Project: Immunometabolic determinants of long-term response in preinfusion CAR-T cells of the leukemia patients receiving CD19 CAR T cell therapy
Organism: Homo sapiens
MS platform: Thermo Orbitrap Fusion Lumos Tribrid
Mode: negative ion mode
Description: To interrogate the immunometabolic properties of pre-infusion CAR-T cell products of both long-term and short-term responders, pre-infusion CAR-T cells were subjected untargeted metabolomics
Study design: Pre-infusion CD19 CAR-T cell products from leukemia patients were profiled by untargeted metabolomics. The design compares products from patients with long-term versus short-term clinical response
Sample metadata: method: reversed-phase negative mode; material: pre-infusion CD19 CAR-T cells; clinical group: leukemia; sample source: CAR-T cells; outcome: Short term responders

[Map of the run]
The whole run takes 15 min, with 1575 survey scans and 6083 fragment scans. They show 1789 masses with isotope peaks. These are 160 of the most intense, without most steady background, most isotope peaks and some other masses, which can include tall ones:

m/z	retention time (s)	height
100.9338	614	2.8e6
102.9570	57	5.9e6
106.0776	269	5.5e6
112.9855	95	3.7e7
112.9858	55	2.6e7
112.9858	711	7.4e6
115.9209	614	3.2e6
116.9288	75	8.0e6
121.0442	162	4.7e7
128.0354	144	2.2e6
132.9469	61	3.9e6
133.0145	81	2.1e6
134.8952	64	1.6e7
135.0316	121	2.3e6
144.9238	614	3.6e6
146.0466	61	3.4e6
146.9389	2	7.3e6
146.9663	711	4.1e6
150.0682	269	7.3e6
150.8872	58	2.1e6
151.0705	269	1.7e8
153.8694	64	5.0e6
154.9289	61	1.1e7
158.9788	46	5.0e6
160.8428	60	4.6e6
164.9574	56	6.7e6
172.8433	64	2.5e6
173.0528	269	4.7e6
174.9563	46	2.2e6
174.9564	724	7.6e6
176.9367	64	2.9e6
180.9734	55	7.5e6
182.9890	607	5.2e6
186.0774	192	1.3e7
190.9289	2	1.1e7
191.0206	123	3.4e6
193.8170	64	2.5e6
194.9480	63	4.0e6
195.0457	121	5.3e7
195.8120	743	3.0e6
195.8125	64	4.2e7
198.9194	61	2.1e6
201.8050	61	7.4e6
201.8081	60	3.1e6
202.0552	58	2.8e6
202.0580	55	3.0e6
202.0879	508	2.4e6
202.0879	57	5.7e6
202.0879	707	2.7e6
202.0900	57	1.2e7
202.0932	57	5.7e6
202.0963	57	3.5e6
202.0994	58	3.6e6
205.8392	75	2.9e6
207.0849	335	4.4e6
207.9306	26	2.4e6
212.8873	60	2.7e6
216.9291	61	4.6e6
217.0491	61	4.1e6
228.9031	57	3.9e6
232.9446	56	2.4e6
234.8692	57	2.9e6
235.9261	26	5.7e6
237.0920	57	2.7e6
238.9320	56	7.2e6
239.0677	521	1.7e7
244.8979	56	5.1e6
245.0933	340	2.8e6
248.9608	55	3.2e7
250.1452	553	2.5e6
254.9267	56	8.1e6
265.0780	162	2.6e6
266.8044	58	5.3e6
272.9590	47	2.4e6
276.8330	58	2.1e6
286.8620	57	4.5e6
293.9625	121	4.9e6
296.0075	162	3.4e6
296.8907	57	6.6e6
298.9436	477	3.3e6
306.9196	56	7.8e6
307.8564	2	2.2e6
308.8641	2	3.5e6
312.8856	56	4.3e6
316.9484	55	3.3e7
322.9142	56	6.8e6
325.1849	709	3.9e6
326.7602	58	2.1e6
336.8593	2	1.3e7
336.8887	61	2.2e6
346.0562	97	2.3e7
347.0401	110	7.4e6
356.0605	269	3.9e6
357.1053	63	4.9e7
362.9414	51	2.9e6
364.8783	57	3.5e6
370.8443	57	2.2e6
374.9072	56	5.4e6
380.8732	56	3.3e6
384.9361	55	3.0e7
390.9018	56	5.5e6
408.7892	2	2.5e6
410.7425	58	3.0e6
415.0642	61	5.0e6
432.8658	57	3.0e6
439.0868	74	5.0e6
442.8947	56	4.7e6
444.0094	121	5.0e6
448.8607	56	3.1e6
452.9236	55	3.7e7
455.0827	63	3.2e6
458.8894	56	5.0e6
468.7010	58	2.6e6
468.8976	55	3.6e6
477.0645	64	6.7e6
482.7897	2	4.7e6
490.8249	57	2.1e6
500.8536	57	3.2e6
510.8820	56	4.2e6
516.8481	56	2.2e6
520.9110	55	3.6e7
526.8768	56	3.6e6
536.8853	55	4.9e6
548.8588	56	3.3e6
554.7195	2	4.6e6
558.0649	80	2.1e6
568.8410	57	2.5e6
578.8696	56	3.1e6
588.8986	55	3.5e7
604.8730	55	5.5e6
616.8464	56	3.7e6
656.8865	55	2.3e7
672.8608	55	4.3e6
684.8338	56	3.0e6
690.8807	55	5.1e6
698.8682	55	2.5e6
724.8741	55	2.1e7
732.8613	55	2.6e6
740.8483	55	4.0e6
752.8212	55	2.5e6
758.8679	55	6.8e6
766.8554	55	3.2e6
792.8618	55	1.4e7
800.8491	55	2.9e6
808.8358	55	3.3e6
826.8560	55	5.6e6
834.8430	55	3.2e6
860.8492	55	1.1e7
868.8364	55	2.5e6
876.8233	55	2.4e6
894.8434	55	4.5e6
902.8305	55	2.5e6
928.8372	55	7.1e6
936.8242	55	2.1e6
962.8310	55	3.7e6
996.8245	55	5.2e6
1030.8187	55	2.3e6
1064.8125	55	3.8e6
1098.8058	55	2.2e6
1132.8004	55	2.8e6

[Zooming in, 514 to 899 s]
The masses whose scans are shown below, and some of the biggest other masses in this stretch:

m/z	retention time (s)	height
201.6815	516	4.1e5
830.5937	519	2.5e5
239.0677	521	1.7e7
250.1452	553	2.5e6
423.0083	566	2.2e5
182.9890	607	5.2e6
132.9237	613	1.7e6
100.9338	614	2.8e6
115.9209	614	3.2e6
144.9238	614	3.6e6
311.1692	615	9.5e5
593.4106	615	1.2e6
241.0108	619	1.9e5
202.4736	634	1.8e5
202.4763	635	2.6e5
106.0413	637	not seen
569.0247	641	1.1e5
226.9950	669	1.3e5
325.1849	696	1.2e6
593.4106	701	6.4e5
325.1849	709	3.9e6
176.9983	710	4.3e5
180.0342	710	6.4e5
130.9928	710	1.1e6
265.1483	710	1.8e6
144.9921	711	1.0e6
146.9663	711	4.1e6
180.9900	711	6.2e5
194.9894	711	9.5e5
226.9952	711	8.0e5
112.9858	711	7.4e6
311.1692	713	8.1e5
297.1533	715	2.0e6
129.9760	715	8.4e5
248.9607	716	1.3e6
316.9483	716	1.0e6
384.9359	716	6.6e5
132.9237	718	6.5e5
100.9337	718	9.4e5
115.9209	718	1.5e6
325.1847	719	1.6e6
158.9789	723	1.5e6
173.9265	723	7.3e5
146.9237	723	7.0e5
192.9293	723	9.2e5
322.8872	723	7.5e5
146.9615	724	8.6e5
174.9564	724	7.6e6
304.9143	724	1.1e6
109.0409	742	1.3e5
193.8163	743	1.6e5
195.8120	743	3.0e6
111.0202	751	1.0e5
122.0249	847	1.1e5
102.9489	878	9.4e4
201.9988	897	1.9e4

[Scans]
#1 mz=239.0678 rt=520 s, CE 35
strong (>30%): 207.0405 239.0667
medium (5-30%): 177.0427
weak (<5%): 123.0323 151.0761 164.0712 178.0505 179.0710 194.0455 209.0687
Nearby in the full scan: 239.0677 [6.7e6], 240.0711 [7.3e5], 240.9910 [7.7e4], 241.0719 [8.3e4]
Composition C10H11N2O5-; not identified further. (p = 1.00).
Peak formulas, by exact mass:
151.0761 = C9H11O2-
164.0712 = C9H10NO2-
177.0427 = C9H7NO3-•
178.0505 = C9H8NO3-
194.0455 = C9H8NO4-
207.0405 = C9H7N2O4-
239.0667 = precursor

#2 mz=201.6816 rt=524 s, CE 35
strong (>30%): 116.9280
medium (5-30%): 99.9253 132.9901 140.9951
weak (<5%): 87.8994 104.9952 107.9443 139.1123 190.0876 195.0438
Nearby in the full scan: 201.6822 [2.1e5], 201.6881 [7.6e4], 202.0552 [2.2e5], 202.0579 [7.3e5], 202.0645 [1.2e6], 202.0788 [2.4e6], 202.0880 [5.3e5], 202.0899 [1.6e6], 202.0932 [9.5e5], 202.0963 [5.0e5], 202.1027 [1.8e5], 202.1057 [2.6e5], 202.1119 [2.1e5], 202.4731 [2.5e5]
Likely inorganic or metal-containing ion. (p = 0.80) The spectrum may be mixed.

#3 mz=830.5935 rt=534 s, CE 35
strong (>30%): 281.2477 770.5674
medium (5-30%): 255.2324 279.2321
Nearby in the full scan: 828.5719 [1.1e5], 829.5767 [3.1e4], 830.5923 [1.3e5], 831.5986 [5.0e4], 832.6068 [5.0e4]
phosphatidylcholine; PC 18:1_18:1; C44H84NO8P; [M+HCOO]-.
Peak formulas, by exact mass:
255.2324 = C16H31O2-
279.2321 = C18H31O2-
281.2477 = C18H33O2-
770.5674 = C43H81NO8P-

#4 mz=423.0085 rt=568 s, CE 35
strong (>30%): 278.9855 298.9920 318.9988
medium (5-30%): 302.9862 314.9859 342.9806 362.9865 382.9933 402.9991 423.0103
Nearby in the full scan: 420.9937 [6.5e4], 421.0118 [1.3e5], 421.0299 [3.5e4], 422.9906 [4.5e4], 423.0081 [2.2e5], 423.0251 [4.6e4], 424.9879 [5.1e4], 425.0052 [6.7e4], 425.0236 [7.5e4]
Precursor loses HF to 402.9991, C2H4O2 to 362.9865.

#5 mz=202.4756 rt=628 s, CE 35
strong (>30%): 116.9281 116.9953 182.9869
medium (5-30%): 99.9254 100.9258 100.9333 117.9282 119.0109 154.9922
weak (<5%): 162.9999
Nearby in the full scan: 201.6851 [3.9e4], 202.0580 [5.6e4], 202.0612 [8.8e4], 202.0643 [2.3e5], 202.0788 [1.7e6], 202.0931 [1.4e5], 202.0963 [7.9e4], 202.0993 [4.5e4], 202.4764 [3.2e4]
Likely multiply charged ion. This ion alone may not settle the call. (p = 0.90) The spectrum may be mixed.

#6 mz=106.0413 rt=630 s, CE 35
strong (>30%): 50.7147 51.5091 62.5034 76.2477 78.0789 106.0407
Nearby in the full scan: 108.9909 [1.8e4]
Composition C5H4N3-; not identified further. A better scan would help confirm this. Some main peaks are unassigned, so the spectrum may be mixed.

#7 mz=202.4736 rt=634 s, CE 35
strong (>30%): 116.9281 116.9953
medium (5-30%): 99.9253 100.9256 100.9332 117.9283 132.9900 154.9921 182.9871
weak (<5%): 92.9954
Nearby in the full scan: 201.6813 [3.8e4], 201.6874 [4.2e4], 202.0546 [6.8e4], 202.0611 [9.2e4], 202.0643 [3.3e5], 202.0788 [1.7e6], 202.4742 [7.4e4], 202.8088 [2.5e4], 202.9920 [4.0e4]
Likely multiply charged ion. This ion alone may not settle the call. (p = 0.90) The spectrum may be mixed.

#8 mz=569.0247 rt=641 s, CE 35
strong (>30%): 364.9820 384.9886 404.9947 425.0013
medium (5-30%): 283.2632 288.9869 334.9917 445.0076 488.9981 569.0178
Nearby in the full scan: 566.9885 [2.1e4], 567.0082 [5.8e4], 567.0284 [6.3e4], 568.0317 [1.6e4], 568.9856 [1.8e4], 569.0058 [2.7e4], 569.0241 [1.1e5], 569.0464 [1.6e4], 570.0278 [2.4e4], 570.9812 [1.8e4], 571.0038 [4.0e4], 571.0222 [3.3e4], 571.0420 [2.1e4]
Tentative formulas, best first: C14H21N2O18S2-, score 0.09.

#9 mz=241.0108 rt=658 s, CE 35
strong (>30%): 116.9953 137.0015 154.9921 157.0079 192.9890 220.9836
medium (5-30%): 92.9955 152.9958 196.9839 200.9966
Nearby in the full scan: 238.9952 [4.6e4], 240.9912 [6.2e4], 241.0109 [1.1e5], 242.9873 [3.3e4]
Composition C6H4F7O2-; not identified further. (p = 0.97).
Peak formulas, by exact mass:
92.9955 = C3F3-
116.9953 = C5F3-
137.0015 = C5HF4-
152.9958 = C5HF4O-
154.9921 = C5F5-
157.0079 = C5H2F5-
192.9890 = C5F7-
196.9839 = C4F7O-

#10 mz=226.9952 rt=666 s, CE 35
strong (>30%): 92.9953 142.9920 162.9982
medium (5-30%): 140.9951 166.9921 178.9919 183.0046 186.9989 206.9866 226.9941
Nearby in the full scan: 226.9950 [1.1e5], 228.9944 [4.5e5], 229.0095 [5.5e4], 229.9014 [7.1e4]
Composition C5H2F7O2-; not identified further. (p = 0.97).
Peak formulas, by exact mass:
92.9953 = C3F3-
142.9920 = C4F5-
162.9982 = C4HF6-
183.0046 = C4H2F7-
226.9941 = precursor

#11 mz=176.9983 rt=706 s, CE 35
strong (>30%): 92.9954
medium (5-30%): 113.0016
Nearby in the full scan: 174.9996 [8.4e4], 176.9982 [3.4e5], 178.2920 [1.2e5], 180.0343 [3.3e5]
Composition C4H2F5O2-; not identified further. (p = 0.99).
Peak formulas, by exact mass:
92.9954 = C3F3-
113.0016 = C3HF4-

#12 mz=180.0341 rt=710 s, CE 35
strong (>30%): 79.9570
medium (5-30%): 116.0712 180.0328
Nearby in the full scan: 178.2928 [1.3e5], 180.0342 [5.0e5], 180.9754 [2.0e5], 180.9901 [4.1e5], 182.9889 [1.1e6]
Likely formula C5H11NO4S ([M-H]-, ion C5H10NO4S-). (p = 0.99).
Peak formulas, by exact mass:
116.0712 = C5H10NO2-
180.0328 = precursor
Structure candidates for C5H11NO4S [M-H]-, most likely first:
CC(C)C(N)C(=O)S(=O)(=O)O (in silico): 0.14
diethylamino(oxo)methanesulfonic acid, CCN(CC)C(=O)S(=O)(=O)O: 0.13
Acamprosate, CC(=O)NCCCS(=O)(=O)O: 0.04
other: 0.69

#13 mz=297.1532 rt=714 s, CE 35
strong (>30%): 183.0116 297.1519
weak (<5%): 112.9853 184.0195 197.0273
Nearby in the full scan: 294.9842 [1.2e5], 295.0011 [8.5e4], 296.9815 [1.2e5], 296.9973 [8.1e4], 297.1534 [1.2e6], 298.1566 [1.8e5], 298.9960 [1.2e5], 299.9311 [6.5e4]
Likely formula C16H26O3S ([M-H]-, ion C16H25O3S-). (p = 0.99).
Peak formulas, by exact mass:
183.0116 = C8H7O3S-
197.0273 = C9H9O3S-
297.1519 = precursor
Structure candidates for C16H26O3S [M-H]-, most likely first:
4-decan-3-ylbenzenesulfonic acid, CCCCCCCC(CC)c1ccc(S(=O)(=O)O)cc1: 0.16
4-decan-2-ylbenzenesulfonic acid, CCCCCCCCC(C)c1ccc(S(=O)(=O)O)cc1: 0.07
4-decylbenzenesulfonic acid, CCCCCCCCCCc1ccc(S(=O)(=O)O)cc1: 0.05
4-decan-5-ylbenzenesulfonic acid, CCCCCC(CCCC)c1ccc(S(=O)(=O)O)cc1: 0.04
C10-LAS, CCCCCCC(CCC)c1ccc(S(=O)(=O)O)cc1: 0.04
other: 0.64

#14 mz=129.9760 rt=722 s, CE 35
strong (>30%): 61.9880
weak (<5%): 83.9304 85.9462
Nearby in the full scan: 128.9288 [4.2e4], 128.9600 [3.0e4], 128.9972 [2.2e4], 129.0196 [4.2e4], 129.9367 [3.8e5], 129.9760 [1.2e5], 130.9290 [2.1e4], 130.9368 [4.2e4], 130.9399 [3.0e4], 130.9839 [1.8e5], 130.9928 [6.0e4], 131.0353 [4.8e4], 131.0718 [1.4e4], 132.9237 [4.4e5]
Probably not a sample metabolite as such: salt cluster ion, CHNO5Na-. (p = 0.97) The spectrum may be mixed.

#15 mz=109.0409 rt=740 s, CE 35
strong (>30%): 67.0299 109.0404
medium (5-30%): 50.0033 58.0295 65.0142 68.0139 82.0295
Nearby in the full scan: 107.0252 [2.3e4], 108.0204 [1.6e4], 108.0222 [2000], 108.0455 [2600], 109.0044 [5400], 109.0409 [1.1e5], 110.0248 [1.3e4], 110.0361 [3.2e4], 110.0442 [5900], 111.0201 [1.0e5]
Likely formula C5H6N2O ([M-H]-, ion C5H5N2O-). (p = 0.98).
Peak formulas, by exact mass:
50.0033 = C3N-
65.0142 = C3HN2-
67.0299 = C3H3N2-
68.0139 = C3H2NO-
82.0295 = C4H4NO-
109.0404 = precursor
Structure candidates for C5H6N2O [M-H]-, most likely first:
N-[(Z)-2-cyanoethenyl]acetamide, CC(=O)NC=CC#N: 0.31
N-(1-cyanoethenyl)acetamide, C=C(C#N)NC(C)=O: 0.12
1-Acetylimidazole, CC(=O)n1ccnc1: 0.04
other: 0.53

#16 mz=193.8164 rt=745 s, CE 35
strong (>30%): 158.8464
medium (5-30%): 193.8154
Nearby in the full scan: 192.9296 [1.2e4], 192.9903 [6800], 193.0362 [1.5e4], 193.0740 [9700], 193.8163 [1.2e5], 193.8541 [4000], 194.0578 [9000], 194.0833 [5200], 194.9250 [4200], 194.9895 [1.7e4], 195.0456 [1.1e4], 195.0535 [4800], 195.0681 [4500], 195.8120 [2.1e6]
Likely inorganic or metal-containing ion. (p = 0.65)

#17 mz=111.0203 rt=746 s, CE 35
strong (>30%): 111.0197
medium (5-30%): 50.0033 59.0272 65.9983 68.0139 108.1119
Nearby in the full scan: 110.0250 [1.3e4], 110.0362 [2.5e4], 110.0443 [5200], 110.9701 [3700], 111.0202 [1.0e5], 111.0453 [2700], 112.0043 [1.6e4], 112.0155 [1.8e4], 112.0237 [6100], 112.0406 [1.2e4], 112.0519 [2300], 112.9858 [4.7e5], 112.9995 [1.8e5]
Likely formula C4H4N2O2 ([M-H]-, ion C4H3N2O2-). (p = 0.95).
Peak formulas, by exact mass:
50.0033 = C3N-
65.9983 = C3NO-
68.0139 = C3H2NO-
111.0197 = precursor
Structure candidates for C4H4N2O2 [M-H]-, most likely first:
Uracil, O=c1cc[nH]c(=O)[nH]1: 0.27
4-hydroxy-1H-pyrimidin-6-one, O=c1cc(O)nc[nH]1: 0.07
Cellocidin, NC(=O)C#CC(N)=O: 0.06
other: 0.60

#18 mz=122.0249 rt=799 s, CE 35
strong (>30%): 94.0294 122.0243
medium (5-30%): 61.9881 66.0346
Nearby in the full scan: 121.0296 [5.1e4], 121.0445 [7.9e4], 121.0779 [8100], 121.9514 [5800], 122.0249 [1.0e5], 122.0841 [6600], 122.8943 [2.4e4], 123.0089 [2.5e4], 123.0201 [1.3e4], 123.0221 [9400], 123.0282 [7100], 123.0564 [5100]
Likely formula C6H5NO2 ([M-H]-, ion C6H4NO2-). (p = 0.99).
Peak formulas, by exact mass:
66.0346 = C4H4N-
94.0294 = C5H4NO-
122.0243 = precursor
Structure candidates for C6H5NO2 [M-H]-, most likely first:
1H-pyrrole-2,5-dicarbaldehyde, O=Cc1ccc(C=O)[nH]1: 0.11
1H-pyrrole-2,4-dicarbaldehyde, O=Cc1c[nH]c(C=O)c1: 0.11
1H-pyrrole-2,3-dicarbaldehyde, O=Cc1cc[nH]c1C=O: 0.04
other: 0.74

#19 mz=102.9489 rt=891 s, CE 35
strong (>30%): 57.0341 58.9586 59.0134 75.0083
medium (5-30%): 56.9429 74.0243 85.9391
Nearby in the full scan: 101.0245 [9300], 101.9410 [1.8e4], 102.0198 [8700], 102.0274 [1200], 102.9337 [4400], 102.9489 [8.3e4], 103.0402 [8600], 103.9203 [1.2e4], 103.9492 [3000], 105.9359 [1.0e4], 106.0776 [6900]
Precursor loses CO2 to 58.9586, CH2O2 to 56.9429.

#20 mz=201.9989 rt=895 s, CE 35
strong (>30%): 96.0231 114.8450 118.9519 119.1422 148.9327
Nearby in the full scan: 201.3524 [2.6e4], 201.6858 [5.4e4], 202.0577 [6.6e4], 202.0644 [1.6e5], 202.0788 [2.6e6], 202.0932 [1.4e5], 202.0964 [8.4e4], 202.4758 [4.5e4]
Likely inorganic or metal-containing ion. (p = 0.65) The spectrum may be mixed.

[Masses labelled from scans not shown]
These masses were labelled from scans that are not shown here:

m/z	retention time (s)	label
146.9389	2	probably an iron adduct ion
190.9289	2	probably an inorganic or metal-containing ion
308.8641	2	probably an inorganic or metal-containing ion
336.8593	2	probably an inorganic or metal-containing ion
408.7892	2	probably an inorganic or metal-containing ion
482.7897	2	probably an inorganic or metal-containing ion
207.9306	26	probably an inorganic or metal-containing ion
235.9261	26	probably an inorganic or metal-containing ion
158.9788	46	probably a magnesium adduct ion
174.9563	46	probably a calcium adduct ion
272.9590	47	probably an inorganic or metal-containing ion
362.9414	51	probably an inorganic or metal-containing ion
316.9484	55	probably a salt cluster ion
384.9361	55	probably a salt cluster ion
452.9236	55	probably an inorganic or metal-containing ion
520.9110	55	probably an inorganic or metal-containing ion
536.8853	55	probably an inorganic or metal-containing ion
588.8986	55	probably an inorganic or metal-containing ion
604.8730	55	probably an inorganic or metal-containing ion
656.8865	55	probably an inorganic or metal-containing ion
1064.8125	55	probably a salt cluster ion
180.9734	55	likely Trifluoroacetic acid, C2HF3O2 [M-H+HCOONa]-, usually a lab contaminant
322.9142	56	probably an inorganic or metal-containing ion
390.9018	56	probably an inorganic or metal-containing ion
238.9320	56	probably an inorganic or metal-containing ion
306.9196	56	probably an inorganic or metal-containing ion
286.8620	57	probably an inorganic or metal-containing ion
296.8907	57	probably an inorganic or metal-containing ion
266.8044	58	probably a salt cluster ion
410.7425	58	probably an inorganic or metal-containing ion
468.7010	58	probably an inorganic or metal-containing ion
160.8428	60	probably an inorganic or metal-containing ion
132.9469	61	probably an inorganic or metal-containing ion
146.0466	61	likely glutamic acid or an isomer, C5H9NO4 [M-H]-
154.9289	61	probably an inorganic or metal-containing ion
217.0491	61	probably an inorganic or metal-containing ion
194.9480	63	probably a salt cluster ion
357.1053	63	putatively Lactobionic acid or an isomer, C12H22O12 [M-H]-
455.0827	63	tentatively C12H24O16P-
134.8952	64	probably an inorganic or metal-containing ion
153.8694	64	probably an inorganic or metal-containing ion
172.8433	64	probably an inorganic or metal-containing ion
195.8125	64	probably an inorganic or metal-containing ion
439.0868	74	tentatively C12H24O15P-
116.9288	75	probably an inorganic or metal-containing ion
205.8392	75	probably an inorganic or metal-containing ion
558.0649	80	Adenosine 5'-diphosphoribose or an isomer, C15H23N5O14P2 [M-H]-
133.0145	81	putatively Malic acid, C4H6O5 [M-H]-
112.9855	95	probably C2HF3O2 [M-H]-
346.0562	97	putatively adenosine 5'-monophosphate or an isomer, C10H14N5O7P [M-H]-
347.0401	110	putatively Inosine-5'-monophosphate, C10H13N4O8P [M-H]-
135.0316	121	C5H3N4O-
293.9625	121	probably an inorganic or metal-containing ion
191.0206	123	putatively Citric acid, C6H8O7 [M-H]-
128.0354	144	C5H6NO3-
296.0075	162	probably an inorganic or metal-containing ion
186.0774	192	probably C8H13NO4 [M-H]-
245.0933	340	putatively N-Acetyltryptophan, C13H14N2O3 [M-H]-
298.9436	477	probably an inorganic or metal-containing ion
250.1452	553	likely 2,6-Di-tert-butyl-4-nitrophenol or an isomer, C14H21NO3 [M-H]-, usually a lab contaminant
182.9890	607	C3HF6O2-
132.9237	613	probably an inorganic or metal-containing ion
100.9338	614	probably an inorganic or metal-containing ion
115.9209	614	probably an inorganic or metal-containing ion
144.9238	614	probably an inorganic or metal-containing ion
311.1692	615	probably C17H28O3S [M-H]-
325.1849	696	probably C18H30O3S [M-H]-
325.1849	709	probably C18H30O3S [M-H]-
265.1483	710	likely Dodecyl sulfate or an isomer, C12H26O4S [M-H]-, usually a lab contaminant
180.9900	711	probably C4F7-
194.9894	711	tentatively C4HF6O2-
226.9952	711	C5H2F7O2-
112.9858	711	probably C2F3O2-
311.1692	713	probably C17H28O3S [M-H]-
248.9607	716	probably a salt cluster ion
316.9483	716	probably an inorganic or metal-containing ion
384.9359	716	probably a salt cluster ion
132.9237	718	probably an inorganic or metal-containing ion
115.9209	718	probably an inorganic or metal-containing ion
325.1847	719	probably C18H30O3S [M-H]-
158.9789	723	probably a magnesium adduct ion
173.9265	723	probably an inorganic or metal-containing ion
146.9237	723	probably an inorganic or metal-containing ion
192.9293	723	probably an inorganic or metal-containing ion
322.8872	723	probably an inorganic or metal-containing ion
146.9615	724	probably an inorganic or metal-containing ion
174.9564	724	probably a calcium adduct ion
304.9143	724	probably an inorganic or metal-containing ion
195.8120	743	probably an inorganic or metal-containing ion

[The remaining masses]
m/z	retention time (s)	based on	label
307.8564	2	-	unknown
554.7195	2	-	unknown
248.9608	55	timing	probably [2M+Na-2H]- of the molecule that gives 180.9734 (likely Trifluoroacetic acid), usually a lab contaminant
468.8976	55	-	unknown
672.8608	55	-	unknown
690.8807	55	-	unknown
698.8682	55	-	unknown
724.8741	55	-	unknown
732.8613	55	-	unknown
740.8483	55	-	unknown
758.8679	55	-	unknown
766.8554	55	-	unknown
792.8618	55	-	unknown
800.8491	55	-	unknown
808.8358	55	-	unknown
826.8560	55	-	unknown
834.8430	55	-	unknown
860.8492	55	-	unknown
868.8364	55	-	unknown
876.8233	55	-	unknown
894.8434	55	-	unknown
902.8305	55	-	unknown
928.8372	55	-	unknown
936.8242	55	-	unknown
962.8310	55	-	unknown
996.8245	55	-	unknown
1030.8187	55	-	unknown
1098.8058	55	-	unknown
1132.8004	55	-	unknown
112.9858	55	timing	probably [M-H]- of the molecule that gives 180.9734 (likely Trifluoroacetic acid), usually a lab contaminant
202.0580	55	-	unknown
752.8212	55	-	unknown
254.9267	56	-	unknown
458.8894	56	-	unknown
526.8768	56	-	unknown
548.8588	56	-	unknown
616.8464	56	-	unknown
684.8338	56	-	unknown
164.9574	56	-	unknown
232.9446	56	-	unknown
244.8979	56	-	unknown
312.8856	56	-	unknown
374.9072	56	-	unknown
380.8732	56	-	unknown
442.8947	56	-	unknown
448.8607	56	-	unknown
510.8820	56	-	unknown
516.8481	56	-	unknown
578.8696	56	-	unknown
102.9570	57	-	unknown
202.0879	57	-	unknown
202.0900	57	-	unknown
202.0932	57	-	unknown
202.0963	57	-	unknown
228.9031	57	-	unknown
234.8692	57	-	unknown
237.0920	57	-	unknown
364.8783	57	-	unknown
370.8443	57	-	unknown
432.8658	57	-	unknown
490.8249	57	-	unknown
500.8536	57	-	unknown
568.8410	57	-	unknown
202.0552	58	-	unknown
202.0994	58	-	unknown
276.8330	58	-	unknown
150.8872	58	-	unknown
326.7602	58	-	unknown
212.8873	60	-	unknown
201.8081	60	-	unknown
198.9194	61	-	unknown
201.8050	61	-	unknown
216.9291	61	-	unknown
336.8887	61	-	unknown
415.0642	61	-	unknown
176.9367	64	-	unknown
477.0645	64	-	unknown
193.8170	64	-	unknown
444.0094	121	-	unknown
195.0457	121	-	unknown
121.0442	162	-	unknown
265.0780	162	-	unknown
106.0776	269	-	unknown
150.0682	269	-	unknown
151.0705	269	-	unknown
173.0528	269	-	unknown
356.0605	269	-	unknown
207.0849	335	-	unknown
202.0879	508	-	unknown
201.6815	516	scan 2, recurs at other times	probably an inorganic or metal-containing ion (perhaps background, or a peak's tail)
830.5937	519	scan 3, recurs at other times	PC 18:1_18:1, C44H84NO8P [M+HCOO]- (perhaps background, or a peak's tail)
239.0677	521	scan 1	C10H11N2O5-
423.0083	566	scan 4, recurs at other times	unknown (perhaps background, or a peak's tail)
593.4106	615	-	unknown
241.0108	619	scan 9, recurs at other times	C6H4F7O2- (perhaps background, or a peak's tail)
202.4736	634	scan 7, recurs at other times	probably a multiply charged ion (perhaps background, or a peak's tail)
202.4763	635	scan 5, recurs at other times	probably a multiply charged ion (perhaps background, or a peak's tail)
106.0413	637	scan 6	probably C5H4N3- (the spectrum may be mixed) (not in the survey scan, so doubtful)
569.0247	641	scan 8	unknown
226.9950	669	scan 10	C5H2F7O2-
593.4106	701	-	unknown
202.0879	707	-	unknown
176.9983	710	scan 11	C4H2F5O2-
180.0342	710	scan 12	probably C5H11NO4S [M-H]-
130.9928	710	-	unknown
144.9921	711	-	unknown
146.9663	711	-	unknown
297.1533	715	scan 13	probably C16H26O3S [M-H]-
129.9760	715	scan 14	probably a salt cluster ion
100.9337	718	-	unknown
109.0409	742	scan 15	probably C5H6N2O [M-H]-
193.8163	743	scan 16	probably an inorganic or metal-containing ion
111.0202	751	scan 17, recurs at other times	probably C4H4N2O2 [M-H]- (perhaps background, or a peak's tail)
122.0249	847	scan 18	probably C6H5NO2 [M-H]-
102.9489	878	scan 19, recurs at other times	unknown (perhaps background, or a peak's tail)
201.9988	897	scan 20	probably an inorganic or metal-containing ion

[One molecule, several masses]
- At 55 s, 3 masses probably come from one molecule, likely Trifluoroacetic acid (C2HF3O2), usually a lab contaminant: 180.9734 [M-H+HCOONa]-, 112.9858 [M-H]- and 248.9608 [2M+Na-2H]-.